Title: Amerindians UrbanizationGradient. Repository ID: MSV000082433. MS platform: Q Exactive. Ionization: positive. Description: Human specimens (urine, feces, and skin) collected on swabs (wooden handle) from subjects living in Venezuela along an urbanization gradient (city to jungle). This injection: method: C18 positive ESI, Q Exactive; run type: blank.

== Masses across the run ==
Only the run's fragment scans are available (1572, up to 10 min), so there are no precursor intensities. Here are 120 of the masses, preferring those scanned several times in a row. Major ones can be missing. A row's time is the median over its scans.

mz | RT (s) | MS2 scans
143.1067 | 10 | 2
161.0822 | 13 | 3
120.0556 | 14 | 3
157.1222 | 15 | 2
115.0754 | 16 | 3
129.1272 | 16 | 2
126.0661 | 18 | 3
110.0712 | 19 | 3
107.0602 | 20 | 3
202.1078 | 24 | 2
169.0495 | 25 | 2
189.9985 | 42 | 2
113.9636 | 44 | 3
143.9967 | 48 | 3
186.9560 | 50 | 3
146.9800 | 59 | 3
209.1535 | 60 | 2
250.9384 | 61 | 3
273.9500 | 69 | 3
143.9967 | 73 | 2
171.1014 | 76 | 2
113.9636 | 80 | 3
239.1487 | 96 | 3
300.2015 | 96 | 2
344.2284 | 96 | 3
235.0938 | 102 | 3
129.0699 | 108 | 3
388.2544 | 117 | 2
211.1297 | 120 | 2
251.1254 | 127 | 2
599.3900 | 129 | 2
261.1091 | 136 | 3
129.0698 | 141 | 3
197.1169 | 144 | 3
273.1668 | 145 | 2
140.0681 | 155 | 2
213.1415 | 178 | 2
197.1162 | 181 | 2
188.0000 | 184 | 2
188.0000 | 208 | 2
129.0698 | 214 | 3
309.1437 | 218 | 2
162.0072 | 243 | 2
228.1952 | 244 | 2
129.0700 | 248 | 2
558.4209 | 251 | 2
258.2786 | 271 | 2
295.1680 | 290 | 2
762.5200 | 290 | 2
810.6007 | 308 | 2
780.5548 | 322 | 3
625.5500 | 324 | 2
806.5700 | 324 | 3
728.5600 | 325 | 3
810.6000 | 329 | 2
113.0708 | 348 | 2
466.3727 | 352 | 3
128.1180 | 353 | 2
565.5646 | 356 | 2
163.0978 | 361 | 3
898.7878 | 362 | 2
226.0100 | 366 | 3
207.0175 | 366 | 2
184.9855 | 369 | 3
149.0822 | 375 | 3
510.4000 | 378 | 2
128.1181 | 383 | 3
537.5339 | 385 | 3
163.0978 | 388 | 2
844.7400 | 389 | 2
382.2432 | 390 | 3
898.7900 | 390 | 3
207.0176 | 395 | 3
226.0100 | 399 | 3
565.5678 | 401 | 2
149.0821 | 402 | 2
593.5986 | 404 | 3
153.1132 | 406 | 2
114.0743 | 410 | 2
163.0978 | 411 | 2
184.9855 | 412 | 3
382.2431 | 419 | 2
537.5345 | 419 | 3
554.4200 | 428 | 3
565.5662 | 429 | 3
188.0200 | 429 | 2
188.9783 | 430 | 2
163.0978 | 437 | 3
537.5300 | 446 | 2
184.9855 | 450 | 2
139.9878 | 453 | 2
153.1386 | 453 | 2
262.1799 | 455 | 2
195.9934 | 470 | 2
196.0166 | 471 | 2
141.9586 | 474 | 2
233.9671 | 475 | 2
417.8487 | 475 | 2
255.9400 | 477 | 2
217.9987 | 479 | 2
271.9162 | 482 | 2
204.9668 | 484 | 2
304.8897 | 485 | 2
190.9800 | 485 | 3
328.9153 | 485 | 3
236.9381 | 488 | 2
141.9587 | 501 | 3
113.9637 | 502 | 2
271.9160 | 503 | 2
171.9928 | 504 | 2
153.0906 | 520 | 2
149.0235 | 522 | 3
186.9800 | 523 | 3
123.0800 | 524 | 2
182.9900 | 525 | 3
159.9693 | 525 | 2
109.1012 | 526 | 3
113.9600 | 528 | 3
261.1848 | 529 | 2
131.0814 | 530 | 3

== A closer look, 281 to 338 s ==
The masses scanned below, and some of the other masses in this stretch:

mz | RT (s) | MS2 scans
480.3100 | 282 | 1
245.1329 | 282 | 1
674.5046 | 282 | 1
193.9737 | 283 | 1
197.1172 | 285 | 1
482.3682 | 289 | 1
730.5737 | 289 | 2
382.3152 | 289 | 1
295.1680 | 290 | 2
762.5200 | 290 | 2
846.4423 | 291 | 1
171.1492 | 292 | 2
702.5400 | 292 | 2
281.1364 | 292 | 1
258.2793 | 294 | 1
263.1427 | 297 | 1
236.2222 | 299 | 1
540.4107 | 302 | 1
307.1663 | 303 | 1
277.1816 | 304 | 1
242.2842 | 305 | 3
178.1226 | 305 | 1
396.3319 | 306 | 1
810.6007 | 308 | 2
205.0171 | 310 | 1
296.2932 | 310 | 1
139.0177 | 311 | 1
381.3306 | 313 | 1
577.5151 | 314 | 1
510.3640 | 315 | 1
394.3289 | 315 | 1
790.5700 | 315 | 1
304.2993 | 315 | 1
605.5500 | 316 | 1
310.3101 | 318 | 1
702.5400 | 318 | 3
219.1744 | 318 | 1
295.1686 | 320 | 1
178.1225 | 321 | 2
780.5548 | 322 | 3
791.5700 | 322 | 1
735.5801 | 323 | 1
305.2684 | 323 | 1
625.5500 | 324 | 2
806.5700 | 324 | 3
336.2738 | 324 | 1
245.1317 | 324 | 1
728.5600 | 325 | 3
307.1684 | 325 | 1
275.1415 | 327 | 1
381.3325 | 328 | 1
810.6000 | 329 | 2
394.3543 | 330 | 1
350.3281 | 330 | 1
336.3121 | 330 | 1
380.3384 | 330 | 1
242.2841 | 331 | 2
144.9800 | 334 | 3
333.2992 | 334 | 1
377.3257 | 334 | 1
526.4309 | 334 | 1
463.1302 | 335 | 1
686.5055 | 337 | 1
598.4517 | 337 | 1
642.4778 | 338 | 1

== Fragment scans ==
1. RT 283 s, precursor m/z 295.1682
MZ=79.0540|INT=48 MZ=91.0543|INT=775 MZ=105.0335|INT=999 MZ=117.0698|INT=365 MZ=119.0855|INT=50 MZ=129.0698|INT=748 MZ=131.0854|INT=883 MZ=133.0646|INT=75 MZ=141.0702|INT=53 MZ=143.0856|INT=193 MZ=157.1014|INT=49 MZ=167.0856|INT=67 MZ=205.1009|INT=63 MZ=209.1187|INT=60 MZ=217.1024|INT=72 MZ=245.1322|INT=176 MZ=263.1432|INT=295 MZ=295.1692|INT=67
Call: The ion is C20H23O2+. (p = 0.90).
Peaks:
  79.0540 C6H7+
  91.0543 C7H7+
  105.0335 C7H5O+
  117.0698 C9H9+
  119.0855 C9H11+
  129.0698 C10H9+
  131.0854 C10H11+
  133.0646 C9H9O+
  141.0702 C11H9+
  143.0856 C11H11+
  157.1014 C12H13+
  167.0856 C13H11+
  205.1009 C16H13+
  217.1024 C17H13+
  245.1322 C19H17+
  263.1432 C19H19O+
  295.1692 C20H23O2+ (precursor)

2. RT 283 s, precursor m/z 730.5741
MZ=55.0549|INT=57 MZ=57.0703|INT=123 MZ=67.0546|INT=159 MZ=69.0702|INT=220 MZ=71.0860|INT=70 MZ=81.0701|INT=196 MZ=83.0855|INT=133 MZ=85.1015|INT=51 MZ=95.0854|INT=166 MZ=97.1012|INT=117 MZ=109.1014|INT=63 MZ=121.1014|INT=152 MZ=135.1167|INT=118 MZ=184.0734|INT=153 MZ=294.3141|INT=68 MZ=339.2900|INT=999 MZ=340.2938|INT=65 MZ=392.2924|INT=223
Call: The ion is C41H81NO7P+. (p = 1.00). Likely class: Glycerophospholipids.
Peaks:
  55.0549 C4H7+
  57.0703 C4H9+
  67.0546 C5H7+
  69.0702 C5H9+
  71.0860 C5H11+
  81.0701 C6H9+
  83.0855 C6H11+
  85.1015 C6H13+
  95.0854 C7H11+
  97.1012 C7H13+
  109.1014 C8H13+
  121.1014 C9H13+
  135.1167 C10H15+
  184.0734 C5H15NO4P+
  294.3141 C20H40N+
  339.2900 C21H39O3+

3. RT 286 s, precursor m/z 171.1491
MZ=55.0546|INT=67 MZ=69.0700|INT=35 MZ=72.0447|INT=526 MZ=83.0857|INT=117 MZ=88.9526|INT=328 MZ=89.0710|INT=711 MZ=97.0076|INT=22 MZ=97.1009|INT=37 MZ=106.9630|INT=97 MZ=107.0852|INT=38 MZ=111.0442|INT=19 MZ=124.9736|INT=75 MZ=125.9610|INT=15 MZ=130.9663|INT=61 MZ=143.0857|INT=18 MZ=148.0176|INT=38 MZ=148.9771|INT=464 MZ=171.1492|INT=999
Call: The ion is C9H19N2O+. (p = 0.96).
Peaks:
  55.0546 C4H7+
  69.0700 C5H9+
  72.0447 C3H6NO+
  83.0857 C6H11+
  89.0710 C3H9N2O+
  97.1009 C7H13+
  107.0852 C8H11+
  171.1492 C9H19N2O+ (precursor)
Ranked candidates for C9H18N2O [M+H]+:
  3-Cyclohexyl-1,1-dimethylurea, CN(C)C(=O)NC1CCCCC1, p=37%
  other, p=63%

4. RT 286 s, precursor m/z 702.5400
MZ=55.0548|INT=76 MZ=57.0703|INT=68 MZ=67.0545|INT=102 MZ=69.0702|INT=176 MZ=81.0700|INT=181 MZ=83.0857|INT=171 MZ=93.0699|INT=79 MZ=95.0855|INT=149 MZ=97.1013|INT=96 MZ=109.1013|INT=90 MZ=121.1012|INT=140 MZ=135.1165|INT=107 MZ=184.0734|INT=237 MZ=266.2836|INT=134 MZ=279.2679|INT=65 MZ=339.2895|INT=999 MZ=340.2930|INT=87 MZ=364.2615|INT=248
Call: The ion is C39H77NO7P+. (p = 1.00). Likely class: Glycerophospholipids.
Peaks:
  55.0548 C4H7+
  57.0703 C4H9+
  67.0545 C5H7+
  69.0702 C5H9+
  81.0700 C6H9+
  83.0857 C6H11+
  93.0699 C7H9+
  95.0855 C7H11+
  97.1013 C7H13+
  109.1013 C8H13+
  121.1012 C9H13+
  135.1165 C10H15+
  184.0734 C5H15NO4P+
  266.2836 C18H36N+
  279.2679 C19H35O+
  339.2895 C21H39O3+

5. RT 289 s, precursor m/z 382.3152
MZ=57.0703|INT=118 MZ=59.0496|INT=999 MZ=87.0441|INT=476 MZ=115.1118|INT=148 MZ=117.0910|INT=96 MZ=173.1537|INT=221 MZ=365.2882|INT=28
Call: Likely formula C19H40O6 ([M+NH4]+, ion C19H44NO6+). (p = 0.96).
Peaks:
  57.0703 C4H9+
  59.0496 C3H7O+
  87.0441 C4H7O2+
  115.1118 C7H15O+
  117.0910 C6H13O2+
  173.1537 C10H21O2+
Ranked candidates for C19H40O6 [M+NH4]+:
  5,8,11,14-tetramethyl-4,7,10,13,16-pentaoxaicosan-2-ol, CCCCOCC(C)OCC(C)OCC(C)OCC(C)OCC(C)O, p=21%
  CCCCOC(C)COC(C)COC(C)COC(C)COC(C)CO, p=10%
  CC(C)COC(C)COC(C)COC(C)COC(C)COC(C)CO, p=6%
  other, p=63%

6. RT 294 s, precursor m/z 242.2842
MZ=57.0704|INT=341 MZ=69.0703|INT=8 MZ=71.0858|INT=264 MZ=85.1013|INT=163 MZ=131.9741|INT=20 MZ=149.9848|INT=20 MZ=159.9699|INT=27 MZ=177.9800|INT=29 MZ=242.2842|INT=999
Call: The ion is C16H36N+. (p = 1.00). Likely class: Organonitrogen compounds.
Peaks:
  57.0704 C4H9+
  71.0858 C5H11+
  85.1013 C6H13+
  242.2842 C16H36N+ (precursor)

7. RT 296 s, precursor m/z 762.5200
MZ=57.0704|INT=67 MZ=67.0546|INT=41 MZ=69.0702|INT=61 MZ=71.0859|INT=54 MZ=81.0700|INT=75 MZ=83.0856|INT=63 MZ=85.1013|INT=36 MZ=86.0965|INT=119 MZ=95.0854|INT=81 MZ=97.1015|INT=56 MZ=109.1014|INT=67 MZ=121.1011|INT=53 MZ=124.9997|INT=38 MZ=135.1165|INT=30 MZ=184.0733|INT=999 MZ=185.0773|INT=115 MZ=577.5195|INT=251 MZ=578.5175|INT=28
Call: Small ions: 121.1011 C9H13+, 109.1014 C8H13+, 97.1015 C7H13+, 95.0854 C7H11+, 86.0965 C5H12N+, 83.0856 C6H11+, 81.0700 C6H9+, 71.0859 C5H11+, 69.0702 C5H9+, 57.0704 C4H9+.

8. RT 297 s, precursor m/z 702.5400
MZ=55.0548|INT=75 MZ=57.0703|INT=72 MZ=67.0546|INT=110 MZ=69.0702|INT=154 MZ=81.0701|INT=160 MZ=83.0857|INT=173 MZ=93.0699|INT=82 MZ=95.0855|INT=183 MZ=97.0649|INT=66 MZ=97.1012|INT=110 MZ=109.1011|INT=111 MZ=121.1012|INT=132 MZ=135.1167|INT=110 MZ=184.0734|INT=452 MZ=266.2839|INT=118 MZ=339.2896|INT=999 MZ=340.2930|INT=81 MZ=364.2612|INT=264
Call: The ion is C39H77NO7P+. (p = 1.00). Likely class: Glycerophospholipids.
Peaks:
  55.0548 C4H7+
  57.0703 C4H9+
  67.0546 C5H7+
  69.0702 C5H9+
  81.0701 C6H9+
  83.0857 C6H11+
  93.0699 C7H9+
  95.0855 C7H11+
  97.0649 C6H9O+
  97.1012 C7H13+
  109.1011 C8H13+
  121.1012 C9H13+
  135.1167 C10H15+
  184.0734 C5H15NO4P+
  266.2839 C18H36N+
  339.2896 C21H39O3+

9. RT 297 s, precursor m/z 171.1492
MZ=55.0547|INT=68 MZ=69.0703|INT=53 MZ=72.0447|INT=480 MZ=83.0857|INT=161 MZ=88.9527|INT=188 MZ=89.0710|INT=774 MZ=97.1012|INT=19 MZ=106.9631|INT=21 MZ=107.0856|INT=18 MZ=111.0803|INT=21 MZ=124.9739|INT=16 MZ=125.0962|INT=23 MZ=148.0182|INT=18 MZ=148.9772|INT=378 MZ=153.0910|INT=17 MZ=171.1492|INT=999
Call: The ion is C9H19N2O+. (p = 0.96).
Peaks:
  55.0547 C4H7+
  69.0703 C5H9+
  72.0447 C3H6NO+
  83.0857 C6H11+
  89.0710 C3H9N2O+
  171.1492 C9H19N2O+ (precursor)
Ranked candidates for C9H18N2O [M+H]+:
  3-Cyclohexyl-1,1-dimethylurea, CN(C)C(=O)NC1CCCCC1, p=37%
  other, p=63%

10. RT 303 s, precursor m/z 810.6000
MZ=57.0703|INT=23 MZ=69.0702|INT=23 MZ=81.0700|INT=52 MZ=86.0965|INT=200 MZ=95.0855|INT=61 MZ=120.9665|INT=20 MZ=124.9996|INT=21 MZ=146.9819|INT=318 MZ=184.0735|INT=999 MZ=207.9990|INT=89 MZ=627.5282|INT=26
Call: Likely formula C46H84NO8P ([M+H]+, ion C46H85NO8P+). (p = 0.90).
Peaks:
  81.0700 C6H9+
  86.0965 C5H12N+
  95.0855 C7H11+
  184.0735 C5H15NO4P+

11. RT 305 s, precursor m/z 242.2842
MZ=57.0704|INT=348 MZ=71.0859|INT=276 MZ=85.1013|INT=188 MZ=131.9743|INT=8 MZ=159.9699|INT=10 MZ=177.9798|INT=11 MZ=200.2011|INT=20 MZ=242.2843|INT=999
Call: The ion is C16H36N+. (p = 1.00). Likely class: Organonitrogen compounds.
Peaks:
  57.0704 C4H9+
  71.0859 C5H11+
  85.1013 C6H13+
  242.2843 C16H36N+ (precursor)

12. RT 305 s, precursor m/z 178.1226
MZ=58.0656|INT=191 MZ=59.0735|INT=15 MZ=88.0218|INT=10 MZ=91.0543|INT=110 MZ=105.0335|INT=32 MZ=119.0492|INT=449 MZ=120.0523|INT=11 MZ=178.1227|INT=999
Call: The ion is C11H16NO+. (p = 1.00).
Peaks:
  58.0656 C3H8N+
  91.0543 C7H7+
  105.0335 C7H5O+
  119.0492 C8H7O+
  178.1227 C11H16NO+ (precursor)
Ranked candidates for C11H16NO [M]+:
  (3-formylphenyl)methyl-trimethylazanium, C[N+](C)(C)Cc1cccc(C=O)c1, p=31%
  (2-formylphenyl)methyl-trimethylazanium, C[N+](C)(C)Cc1ccccc1C=O, p=27%
  trimethyl(phenacyl)azanium, C[N+](C)(C)CC(=O)c1ccccc1, p=16%
  (4-formylphenyl)methyl-trimethylazanium, C[N+](C)(C)Cc1ccc(C=O)cc1, p=4%
  other, p=22%

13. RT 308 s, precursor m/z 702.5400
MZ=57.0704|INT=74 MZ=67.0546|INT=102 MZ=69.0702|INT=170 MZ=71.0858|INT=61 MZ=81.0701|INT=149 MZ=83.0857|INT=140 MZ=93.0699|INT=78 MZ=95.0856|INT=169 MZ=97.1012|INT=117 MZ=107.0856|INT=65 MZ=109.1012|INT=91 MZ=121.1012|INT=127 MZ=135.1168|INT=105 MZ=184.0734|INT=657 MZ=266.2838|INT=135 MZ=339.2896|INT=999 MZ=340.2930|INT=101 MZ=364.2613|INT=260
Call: The ion is C39H77NO7P+. (p = 1.00). Likely class: Glycerophospholipids.
Peaks:
  57.0704 C4H9+
  67.0546 C5H7+
  69.0702 C5H9+
  71.0858 C5H11+
  81.0701 C6H9+
  83.0857 C6H11+
  93.0699 C7H9+
  95.0856 C7H11+
  97.1012 C7H13+
  107.0856 C8H11+
  109.1012 C8H13+
  121.1012 C9H13+
  135.1168 C10H15+
  184.0734 C5H15NO4P+
  266.2838 C18H36N+
  339.2896 C21H39O3+

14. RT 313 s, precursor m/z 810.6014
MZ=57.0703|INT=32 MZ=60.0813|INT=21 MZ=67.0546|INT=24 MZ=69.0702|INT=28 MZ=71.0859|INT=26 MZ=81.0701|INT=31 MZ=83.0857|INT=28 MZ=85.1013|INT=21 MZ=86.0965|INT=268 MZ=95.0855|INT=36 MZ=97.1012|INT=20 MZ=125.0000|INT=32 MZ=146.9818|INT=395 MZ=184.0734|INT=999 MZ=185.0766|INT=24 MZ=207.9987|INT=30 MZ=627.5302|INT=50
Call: The ion is C44H86NNaO8P+. (p = 0.95). Likely class: Glycerophospholipids.
Peaks:
  86.0965 C5H12N+
  146.9818 C2H5NaO4P+

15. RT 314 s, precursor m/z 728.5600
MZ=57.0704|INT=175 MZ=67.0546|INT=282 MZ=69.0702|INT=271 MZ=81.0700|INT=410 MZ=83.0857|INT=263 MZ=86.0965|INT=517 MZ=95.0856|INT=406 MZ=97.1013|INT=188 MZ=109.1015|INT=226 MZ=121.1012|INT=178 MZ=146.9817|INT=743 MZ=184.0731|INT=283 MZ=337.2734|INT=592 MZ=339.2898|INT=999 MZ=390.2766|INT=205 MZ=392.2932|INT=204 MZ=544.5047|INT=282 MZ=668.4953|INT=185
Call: The ion is C41H79NO7P+. (p = 0.91). Likely class: Glycerophospholipids.
Peaks:
  57.0704 C4H9+
  67.0546 C5H7+
  69.0702 C5H9+
  81.0700 C6H9+
  83.0857 C6H11+
  86.0965 C5H12N+
  95.0856 C7H11+
  97.1013 C7H13+
  109.1015 C8H13+
  121.1012 C9H13+
  184.0731 C5H15NO4P+
  337.2734 C21H37O3+
  339.2898 C21H39O3+

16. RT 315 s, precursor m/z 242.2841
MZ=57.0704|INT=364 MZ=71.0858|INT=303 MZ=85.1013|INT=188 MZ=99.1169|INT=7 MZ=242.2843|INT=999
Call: The ion is C16H36N+. (p = 1.00).
Peaks:
  57.0704 C4H9+
  71.0858 C5H11+
  85.1013 C6H13+
  242.2843 C16H36N+ (precursor)

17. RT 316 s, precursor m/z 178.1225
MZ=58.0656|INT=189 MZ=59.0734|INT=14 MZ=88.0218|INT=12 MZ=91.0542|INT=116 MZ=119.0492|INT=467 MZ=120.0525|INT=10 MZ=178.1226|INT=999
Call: The ion is C11H16NO+. (p = 1.00). Likely class: Benzene and substituted derivatives.
Peaks:
  58.0656 C3H8N+
  91.0542 C7H7+
  119.0492 C8H7O+
  178.1226 C11H16NO+ (precursor)
Ranked candidates for C11H16NO [M]+:
  (3-formylphenyl)methyl-trimethylazanium, C[N+](C)(C)Cc1cccc(C=O)c1, p=31%
  (2-formylphenyl)methyl-trimethylazanium, C[N+](C)(C)Cc1ccccc1C=O, p=27%
  trimethyl(phenacyl)azanium, C[N+](C)(C)CC(=O)c1ccccc1, p=16%
  (4-formylphenyl)methyl-trimethylazanium, C[N+](C)(C)Cc1ccc(C=O)cc1, p=4%
  other, p=22%

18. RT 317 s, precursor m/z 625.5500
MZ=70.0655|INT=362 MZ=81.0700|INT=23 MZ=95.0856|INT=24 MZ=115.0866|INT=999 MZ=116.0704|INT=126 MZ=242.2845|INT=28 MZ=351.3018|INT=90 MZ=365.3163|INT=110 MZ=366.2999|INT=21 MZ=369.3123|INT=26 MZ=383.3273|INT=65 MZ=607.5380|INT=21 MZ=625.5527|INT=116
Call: C37H72N2O5, [M+H]+: NAOrn with 2 chains, 32:0 in total or an isomer (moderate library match). Sum composition; the individual chains are not resolved.
Peaks:
  70.0655 C4H8N+
  115.0866 C5H11N2O+
  116.0704 C5H10NO2+
  365.3163 C22H41N2O2+
  366.2999 C22H40NO3+
  383.3273 C22H43N2O3+
  607.5380 C37H71N2O4+
  625.5527 C37H73N2O5+ (precursor)

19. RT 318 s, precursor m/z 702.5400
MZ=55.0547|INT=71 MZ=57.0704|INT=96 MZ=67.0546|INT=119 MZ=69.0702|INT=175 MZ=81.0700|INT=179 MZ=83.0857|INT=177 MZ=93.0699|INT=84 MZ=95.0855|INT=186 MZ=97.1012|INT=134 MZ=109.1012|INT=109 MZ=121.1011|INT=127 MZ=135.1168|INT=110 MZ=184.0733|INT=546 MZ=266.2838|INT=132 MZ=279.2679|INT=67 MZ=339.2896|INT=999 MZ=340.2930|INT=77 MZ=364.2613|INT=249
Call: The ion is C39H77NO7P+. (p = 1.00). Likely class: Glycerophospholipids.
Peaks:
  55.0547 C4H7+
  57.0704 C4H9+
  67.0546 C5H7+
  69.0702 C5H9+
  81.0700 C6H9+
  83.0857 C6H11+
  93.0699 C7H9+
  95.0855 C7H11+
  97.1012 C7H13+
  109.1012 C8H13+
  121.1011 C9H13+
  135.1168 C10H15+
  184.0733 C5H15NO4P+
  266.2838 C18H36N+
  279.2679 C19H35O+
  339.2896 C21H39O3+

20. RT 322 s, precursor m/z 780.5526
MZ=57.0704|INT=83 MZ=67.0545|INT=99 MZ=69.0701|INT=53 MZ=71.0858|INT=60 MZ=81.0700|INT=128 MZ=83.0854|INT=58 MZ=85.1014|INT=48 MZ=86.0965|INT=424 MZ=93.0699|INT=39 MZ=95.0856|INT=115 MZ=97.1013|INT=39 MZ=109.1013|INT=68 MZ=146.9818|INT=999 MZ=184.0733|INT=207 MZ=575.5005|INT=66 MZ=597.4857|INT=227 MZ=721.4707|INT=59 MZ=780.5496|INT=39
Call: Likely formula C42H80NO8P ([M+Na]+, ion C42H80NNaO8P+). (p = 0.96). Likely class: Glycerophospholipids.
Peaks:
  57.0704 C4H9+
  67.0545 C5H7+
  69.0701 C5H9+
  71.0858 C5H11+
  81.0700 C6H9+
  83.0854 C6H11+
  85.1014 C6H13+
  86.0965 C5H12N+
  95.0856 C7H11+
  109.1013 C8H13+
  146.9818 C2H5NaO4P+
  780.5496 C42H80NNaO8P+ (precursor)

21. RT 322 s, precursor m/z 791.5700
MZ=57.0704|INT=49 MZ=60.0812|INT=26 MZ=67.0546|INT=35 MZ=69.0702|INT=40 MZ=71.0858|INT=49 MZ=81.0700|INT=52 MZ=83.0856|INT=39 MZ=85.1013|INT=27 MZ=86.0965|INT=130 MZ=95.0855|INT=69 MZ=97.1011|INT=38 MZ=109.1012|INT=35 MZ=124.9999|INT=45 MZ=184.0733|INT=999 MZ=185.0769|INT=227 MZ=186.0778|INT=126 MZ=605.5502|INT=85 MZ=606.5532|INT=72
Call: Small ions: 95.0855 C7H11+, 86.0965 C5H12N+, 81.0700 C6H9+.

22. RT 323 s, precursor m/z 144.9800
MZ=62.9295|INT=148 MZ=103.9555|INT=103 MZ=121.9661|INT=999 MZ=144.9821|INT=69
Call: Reads as inorganic or metal-containing ion. A better scan would help confirm this. (p = 0.58)

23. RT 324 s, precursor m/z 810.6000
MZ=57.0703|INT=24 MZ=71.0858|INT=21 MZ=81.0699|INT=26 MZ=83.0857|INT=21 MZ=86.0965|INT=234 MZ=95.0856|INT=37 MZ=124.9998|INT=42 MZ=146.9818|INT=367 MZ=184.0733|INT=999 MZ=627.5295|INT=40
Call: Likely formula C46H84NO8P ([M+H]+, ion C46H85NO8P+). (p = 0.92).
Peaks:
  86.0965 C5H12N+
  124.9998 C2H6O4P+
  184.0733 C5H15NO4P+

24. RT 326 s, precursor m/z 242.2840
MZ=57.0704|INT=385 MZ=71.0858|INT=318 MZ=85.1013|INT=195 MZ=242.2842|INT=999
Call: The ion is C16H36N+. (p = 1.00). Likely class: Organonitrogen compounds.
Peaks:
  57.0704 C4H9+
  71.0858 C5H11+
  85.1013 C6H13+
  242.2842 C16H36N+ (precursor)

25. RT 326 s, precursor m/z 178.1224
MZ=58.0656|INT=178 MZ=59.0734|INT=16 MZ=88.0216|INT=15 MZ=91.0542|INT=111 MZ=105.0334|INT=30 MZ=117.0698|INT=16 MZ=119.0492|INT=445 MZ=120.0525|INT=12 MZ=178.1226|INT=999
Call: The ion is C11H16NO+. (p = 1.00). Likely class: Benzene and substituted derivatives.
Peaks:
  58.0656 C3H8N+
  91.0542 C7H7+
  105.0334 C7H5O+
  119.0492 C8H7O+
  178.1226 C11H16NO+ (precursor)
Ranked candidates for C11H16NO [M]+:
  (3-formylphenyl)methyl-trimethylazanium, C[N+](C)(C)Cc1cccc(C=O)c1, p=31%
  (2-formylphenyl)methyl-trimethylazanium, C[N+](C)(C)Cc1ccccc1C=O, p=27%
  trimethyl(phenacyl)azanium, C[N+](C)(C)CC(=O)c1ccccc1, p=16%
  (4-formylphenyl)methyl-trimethylazanium, C[N+](C)(C)Cc1ccc(C=O)cc1, p=4%
  other, p=22%

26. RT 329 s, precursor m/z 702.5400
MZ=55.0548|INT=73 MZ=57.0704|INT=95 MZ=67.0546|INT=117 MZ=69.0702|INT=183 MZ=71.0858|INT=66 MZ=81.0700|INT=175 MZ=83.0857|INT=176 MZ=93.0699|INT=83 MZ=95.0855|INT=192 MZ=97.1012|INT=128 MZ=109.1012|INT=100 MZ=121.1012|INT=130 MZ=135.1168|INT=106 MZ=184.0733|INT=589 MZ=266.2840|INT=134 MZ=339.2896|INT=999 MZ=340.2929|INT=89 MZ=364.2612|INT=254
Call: The ion is C39H77NO7P+. (p = 1.00). Likely class: Glycerophospholipids.
Peaks:
  55.0548 C4H7+
  57.0704 C4H9+
  67.0546 C5H7+
  69.0702 C5H9+
  71.0858 C5H11+
  81.0700 C6H9+
  83.0857 C6H11+
  93.0699 C7H9+
  95.0855 C7H11+
  97.1012 C7H13+
  109.1012 C8H13+
  121.1012 C9H13+
  135.1168 C10H15+
  184.0733 C5H15NO4P+
  266.2840 C18H36N+
  339.2896 C21H39O3+

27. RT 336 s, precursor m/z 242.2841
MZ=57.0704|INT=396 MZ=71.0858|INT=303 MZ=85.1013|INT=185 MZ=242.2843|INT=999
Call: The ion is C16H36N+. (p = 1.00). Likely class: Organonitrogen compounds.
Peaks:
  57.0704 C4H9+
  71.0858 C5H11+
  85.1013 C6H13+
  242.2843 C16H36N+ (precursor)

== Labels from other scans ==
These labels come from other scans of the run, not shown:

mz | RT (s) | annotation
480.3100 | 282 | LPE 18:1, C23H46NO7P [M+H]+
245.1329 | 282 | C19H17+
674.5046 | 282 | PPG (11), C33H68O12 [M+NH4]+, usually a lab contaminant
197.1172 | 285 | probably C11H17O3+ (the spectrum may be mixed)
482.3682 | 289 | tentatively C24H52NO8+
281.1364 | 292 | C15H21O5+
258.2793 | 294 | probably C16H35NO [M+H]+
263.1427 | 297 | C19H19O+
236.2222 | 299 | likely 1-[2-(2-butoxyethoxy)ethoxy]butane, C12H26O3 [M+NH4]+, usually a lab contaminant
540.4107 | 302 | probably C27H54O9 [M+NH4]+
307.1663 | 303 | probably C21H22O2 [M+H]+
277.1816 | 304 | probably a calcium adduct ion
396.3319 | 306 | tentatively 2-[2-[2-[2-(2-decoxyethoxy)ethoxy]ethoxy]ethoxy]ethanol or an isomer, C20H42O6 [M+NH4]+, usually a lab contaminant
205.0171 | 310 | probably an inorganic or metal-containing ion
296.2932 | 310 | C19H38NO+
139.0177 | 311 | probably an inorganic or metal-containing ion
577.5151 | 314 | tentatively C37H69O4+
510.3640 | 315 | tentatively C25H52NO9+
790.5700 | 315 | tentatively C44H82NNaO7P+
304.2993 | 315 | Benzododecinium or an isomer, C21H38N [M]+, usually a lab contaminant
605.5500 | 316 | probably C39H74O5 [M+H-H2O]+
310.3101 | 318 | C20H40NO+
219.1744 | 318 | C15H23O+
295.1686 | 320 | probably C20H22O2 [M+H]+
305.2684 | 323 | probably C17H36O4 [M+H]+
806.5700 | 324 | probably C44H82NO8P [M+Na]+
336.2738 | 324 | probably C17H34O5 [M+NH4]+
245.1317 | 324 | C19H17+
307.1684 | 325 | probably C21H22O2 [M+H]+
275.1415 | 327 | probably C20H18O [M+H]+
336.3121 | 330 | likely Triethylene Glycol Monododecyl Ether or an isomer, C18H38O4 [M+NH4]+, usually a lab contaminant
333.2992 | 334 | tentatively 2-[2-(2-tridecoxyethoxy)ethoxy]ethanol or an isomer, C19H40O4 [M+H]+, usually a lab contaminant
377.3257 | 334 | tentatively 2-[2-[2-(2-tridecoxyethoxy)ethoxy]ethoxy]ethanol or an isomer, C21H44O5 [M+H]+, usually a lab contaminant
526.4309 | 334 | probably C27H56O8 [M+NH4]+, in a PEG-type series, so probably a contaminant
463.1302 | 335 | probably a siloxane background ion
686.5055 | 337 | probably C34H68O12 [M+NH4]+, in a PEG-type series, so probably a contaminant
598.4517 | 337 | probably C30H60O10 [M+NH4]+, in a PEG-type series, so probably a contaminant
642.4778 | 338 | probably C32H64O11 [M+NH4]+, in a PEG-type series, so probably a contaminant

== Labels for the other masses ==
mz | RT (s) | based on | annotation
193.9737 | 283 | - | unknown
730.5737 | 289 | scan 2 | C41H81NO7P+
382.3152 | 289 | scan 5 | probably C19H40O6 [M+NH4]+
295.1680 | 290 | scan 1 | C20H23O2+
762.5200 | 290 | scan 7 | unknown
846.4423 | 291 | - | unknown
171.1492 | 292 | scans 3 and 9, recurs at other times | C9H19N2O+ (perhaps background, or a peak's tail)
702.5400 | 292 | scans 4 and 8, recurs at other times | C39H77NO7P+ (perhaps background, or a peak's tail)
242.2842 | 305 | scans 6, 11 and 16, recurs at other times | C16H36N+ (perhaps background, or a peak's tail)
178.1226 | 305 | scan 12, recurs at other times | C11H16NO+ (perhaps background, or a peak's tail)
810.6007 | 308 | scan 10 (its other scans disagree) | probably C46H84NO8P [M+H]+
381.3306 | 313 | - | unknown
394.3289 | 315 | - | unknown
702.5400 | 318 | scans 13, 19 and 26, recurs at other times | C39H77NO7P+ (perhaps background, or a peak's tail)
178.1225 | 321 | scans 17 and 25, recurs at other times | C11H16NO+ (perhaps background, or a peak's tail)
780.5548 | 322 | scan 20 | probably C42H80NO8P [M+Na]+
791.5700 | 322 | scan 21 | unknown
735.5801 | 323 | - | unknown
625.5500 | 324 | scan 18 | tentatively NAOrn with 2 chains, 32:0 in total or an isomer, C37H72N2O5 [M+H]+
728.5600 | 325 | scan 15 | C41H79NO7P+
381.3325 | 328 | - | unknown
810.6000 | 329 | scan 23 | probably C46H84NO8P [M+H]+
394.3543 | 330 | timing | probably [M+NH4]+ of the molecule that gives 377.3257 (C21H44O5), usually a lab contaminant
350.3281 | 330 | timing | probably [M+NH4]+ of the molecule that gives 333.2992 (tentatively 2-[2-(2-tridecoxyethoxy)ethoxy]ethanol or an isomer), usually a lab contaminant
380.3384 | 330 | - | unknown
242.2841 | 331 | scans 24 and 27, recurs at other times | C16H36N+ (perhaps background, or a peak's tail)
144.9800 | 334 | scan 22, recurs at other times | probably an inorganic or metal-containing ion (perhaps background, or a peak's tail)

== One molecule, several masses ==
- At 334 s, 2 masses probably come from one molecule, tentatively 2-[2-(2-tridecoxyethoxy)ethoxy]ethanol or an isomer (C19H40O4), usually a lab contaminant: 333.2992 [M+H]+ and 350.3281 [M+NH4]+.
- At 334 s, 2 masses probably come from one molecule, tentatively 2-[2-[2-(2-tridecoxyethoxy)ethoxy]ethoxy]ethanol or an isomer (C21H44O5), usually a lab contaminant: 377.3257 [M+H]+ and 394.3543 [M+NH4]+.